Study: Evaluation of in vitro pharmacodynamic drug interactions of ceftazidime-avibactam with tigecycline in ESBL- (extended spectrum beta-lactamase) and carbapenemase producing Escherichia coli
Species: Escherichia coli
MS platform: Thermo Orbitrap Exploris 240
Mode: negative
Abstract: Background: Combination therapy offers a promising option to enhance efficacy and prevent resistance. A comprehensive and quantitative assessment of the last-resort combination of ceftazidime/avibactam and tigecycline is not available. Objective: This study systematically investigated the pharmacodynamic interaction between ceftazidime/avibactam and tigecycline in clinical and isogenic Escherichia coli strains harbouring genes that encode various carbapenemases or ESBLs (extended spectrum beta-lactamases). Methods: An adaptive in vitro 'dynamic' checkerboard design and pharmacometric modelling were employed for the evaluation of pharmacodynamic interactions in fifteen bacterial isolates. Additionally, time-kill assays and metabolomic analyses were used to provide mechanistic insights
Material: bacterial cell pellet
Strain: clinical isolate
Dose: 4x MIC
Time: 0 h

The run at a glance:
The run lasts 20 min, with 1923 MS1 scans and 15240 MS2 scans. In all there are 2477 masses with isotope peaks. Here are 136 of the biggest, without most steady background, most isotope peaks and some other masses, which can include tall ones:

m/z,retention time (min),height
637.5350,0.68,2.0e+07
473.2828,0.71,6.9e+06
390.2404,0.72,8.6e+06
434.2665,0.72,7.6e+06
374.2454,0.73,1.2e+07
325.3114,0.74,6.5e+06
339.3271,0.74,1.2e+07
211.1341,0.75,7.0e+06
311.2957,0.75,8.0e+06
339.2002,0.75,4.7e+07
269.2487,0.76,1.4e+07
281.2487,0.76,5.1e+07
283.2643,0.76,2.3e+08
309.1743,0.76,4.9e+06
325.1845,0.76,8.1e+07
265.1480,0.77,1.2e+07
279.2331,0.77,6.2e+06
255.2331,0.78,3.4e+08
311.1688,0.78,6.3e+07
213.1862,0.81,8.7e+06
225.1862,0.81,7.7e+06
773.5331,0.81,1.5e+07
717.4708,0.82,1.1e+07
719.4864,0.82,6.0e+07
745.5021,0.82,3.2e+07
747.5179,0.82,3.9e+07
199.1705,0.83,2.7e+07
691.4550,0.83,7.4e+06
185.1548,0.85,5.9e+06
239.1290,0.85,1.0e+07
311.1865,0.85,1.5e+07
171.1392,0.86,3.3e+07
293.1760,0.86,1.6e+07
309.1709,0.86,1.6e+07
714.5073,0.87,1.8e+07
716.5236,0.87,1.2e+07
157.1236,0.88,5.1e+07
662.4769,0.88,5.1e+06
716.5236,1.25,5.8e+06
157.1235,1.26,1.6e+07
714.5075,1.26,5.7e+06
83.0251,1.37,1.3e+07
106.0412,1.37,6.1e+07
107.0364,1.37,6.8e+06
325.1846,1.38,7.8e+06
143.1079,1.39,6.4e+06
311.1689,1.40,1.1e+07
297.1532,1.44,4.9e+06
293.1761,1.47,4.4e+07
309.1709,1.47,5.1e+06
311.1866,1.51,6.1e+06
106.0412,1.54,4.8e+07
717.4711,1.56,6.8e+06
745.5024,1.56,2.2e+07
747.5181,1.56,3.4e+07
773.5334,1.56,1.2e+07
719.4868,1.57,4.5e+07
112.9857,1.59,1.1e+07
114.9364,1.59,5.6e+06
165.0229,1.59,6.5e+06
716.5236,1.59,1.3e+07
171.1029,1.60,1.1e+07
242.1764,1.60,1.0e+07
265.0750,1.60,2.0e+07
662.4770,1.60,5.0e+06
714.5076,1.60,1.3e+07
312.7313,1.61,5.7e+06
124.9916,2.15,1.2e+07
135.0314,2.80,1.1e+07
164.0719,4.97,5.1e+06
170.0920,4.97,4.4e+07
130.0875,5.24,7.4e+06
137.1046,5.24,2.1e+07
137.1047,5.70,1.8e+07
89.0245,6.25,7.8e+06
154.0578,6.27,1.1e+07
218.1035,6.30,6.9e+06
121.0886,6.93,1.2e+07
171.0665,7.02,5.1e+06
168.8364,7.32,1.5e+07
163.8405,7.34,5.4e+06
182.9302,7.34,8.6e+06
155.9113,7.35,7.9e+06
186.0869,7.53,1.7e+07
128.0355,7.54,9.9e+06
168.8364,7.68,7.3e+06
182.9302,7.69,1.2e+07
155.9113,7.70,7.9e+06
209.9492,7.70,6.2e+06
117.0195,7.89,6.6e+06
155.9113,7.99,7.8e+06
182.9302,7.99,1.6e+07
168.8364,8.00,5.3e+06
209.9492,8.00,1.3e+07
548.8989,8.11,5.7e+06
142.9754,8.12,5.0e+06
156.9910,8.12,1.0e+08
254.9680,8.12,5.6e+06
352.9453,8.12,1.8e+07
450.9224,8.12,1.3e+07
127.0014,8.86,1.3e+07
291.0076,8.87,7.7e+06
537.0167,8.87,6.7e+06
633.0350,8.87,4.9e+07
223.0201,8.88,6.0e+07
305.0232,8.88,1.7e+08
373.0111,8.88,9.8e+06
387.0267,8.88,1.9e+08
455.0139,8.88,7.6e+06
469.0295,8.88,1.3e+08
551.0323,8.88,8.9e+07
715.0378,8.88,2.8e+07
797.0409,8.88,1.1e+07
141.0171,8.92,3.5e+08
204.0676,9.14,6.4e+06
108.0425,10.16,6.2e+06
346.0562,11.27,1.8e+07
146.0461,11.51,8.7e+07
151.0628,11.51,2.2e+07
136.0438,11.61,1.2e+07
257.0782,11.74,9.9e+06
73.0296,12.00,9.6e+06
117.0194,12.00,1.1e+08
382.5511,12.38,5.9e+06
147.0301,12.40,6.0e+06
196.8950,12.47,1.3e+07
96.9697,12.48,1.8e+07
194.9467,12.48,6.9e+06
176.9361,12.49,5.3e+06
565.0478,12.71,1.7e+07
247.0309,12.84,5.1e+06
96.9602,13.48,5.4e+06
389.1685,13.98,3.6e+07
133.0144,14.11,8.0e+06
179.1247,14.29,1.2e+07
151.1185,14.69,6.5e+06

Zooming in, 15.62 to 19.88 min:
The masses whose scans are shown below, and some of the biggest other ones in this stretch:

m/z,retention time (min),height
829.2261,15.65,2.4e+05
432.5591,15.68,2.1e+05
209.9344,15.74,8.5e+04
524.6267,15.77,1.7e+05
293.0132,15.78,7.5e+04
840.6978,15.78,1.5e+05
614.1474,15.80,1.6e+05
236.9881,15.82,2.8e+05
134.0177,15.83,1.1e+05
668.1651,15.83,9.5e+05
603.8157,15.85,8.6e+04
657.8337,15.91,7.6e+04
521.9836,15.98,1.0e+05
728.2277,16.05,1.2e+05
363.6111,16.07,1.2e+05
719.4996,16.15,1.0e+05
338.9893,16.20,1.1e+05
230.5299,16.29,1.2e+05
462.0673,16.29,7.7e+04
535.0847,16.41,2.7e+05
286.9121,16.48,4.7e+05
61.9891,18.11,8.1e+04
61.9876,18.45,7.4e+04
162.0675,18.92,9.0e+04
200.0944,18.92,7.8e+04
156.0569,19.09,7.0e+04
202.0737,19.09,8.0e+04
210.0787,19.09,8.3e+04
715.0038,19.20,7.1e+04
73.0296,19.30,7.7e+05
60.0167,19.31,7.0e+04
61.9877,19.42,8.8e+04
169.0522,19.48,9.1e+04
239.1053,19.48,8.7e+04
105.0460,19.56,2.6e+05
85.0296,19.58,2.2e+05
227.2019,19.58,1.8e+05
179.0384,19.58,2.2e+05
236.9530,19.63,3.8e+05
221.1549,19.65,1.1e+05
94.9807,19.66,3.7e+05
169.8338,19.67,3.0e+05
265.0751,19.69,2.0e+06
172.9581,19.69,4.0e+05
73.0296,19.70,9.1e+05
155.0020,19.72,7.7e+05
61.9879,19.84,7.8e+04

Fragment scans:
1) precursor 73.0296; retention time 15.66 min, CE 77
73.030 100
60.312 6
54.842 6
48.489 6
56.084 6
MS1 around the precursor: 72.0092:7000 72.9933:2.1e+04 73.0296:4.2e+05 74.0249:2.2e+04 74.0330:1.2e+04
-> Ion formula C3H5O2-; adduct and structure open. A better scan would help confirm this.

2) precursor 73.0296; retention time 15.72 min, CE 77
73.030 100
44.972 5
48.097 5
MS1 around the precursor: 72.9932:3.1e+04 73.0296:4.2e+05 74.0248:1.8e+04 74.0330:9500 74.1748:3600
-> Tentative composition C3H5O2-. A better scan would help confirm this.

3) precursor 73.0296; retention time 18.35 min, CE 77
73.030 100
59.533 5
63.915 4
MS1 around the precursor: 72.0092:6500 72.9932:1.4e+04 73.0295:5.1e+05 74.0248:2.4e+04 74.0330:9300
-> Ion formula C3H5O2-; adduct and structure open. A better scan would help confirm this.

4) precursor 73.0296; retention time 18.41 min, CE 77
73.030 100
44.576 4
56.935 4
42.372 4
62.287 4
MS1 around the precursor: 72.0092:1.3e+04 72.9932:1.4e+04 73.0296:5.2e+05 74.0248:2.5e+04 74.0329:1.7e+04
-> Tentative composition C3H5O2-. A better scan would help confirm this.

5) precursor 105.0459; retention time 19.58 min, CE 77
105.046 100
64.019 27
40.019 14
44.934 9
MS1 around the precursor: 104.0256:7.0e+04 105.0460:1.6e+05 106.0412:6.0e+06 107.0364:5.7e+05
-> Peaks explained: 64.019 C4H2N-, 40.019 C2H2N-. Ion formula C6H5N2-; adduct and structure open.

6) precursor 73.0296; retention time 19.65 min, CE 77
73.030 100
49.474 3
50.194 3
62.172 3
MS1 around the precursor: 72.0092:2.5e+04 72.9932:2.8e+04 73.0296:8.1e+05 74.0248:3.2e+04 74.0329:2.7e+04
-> Tentative composition C3H5O2-. A better scan would help confirm this.

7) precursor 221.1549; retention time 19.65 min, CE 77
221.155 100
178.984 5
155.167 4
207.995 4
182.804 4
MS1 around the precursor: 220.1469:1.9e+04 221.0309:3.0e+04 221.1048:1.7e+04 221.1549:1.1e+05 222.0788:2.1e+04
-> Tentative composition C14H21O2-. May be an in-source fragment.

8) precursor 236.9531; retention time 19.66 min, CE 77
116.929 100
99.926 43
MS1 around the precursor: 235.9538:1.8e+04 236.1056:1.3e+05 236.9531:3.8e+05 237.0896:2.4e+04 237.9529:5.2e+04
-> Reads as inorganic or metal-containing ion. A better scan would help confirm this.

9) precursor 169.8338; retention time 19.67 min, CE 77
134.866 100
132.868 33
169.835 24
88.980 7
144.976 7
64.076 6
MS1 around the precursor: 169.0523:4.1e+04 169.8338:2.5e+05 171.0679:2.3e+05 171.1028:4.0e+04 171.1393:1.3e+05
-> Reads as inorganic or metal-containing ion. A better scan would help confirm this.

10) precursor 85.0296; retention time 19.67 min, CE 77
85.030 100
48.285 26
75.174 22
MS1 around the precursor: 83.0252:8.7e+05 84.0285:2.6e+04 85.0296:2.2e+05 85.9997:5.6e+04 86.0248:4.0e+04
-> Tentative composition C4H5O2-. A better scan would help confirm this.

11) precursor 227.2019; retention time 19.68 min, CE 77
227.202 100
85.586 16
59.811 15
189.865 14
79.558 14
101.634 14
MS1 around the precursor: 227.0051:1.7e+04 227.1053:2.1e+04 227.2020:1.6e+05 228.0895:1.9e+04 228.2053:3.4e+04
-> Ion formula C14H27O2-; adduct and structure open. A better scan would help confirm this.

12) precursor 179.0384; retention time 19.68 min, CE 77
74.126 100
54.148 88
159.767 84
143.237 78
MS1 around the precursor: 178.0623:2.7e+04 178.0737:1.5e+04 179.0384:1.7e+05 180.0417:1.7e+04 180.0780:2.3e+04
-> Ion formula C6H11O4S-; adduct and structure open. A better scan would help confirm this. Much of the strong signal is not assigned to this ion.

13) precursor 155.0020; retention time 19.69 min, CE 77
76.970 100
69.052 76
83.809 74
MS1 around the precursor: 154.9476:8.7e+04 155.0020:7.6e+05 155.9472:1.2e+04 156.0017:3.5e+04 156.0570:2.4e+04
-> Tentative composition C3H7O5S-. A better scan would help confirm this.

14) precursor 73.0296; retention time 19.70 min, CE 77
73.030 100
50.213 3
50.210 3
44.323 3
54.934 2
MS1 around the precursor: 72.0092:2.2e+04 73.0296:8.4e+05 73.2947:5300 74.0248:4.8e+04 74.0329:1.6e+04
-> Tentative composition C3H5O2-. A better scan would help confirm this.

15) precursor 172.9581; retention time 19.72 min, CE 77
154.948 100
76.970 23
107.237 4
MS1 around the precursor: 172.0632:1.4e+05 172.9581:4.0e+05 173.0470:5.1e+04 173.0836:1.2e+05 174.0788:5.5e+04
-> Reads as inorganic or metal-containing ion. A better scan would help confirm this.

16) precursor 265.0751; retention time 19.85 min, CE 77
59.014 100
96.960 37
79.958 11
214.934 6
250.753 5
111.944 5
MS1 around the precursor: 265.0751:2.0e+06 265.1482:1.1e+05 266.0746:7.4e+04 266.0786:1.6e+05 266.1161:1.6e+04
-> Ion formula C10H17O6S-; adduct and structure open. A better scan would help confirm this.

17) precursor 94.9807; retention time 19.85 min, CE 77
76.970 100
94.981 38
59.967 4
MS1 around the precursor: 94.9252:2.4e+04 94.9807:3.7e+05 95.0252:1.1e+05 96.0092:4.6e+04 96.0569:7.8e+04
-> Precursor loses H2O to 76.970. Ion formula CH3O3S-; adduct and structure open. A better scan would help confirm this.
Ranked candidates for CH4O3S [M-H]-: Methanesulfonic acid, CS(=O)(=O)O, p=22% | C=S(=O)(O)O, p=5% | none of these, p=73%

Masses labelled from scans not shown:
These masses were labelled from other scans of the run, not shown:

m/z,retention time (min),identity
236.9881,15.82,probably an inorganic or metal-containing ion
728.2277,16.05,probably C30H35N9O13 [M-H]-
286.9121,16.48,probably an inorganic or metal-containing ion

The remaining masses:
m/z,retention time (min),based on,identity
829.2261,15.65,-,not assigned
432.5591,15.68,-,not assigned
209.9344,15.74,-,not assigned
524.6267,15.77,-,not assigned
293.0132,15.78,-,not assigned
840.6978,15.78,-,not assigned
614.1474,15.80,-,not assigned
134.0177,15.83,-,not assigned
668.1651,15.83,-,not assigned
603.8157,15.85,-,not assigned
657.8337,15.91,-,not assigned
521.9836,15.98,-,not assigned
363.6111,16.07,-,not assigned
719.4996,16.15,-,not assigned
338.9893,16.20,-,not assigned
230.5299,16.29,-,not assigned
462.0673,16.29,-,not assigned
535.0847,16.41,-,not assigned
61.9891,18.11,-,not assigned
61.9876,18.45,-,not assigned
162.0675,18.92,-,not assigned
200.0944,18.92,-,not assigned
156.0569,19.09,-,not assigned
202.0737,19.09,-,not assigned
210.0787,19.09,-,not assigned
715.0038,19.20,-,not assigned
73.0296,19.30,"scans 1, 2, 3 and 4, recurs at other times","probably C3H5O2- (perhaps background, or a peak's tail)"
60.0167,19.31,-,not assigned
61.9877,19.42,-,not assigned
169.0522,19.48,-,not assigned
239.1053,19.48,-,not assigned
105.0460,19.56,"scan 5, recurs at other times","C6H5N2- (perhaps background, or a peak's tail)"
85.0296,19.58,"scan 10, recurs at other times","tentatively C4H5O2- (perhaps background, or a peak's tail)"
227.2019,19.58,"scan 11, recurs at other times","probably C14H27O2- (perhaps background, or a peak's tail)"
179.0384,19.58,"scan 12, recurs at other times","probably C6H11O4S- (the spectrum may be mixed) (perhaps background, or a peak's tail)"
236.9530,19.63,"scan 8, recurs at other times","probably an inorganic or metal-containing ion (perhaps background, or a peak's tail)"
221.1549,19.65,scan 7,tentatively C14H21O2-
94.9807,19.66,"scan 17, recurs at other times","probably CH3O3S- (perhaps background, or a peak's tail)"
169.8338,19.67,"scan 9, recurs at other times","probably an inorganic or metal-containing ion (perhaps background, or a peak's tail)"
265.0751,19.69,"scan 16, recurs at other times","probably C10H17O6S- (perhaps background, or a peak's tail)"
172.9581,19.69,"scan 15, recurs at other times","probably an inorganic or metal-containing ion (perhaps background, or a peak's tail)"
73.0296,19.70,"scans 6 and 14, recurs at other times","tentatively C3H5O2- (perhaps background, or a peak's tail)"
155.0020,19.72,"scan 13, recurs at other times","tentatively C3H7O5S- (perhaps background, or a peak's tail)"
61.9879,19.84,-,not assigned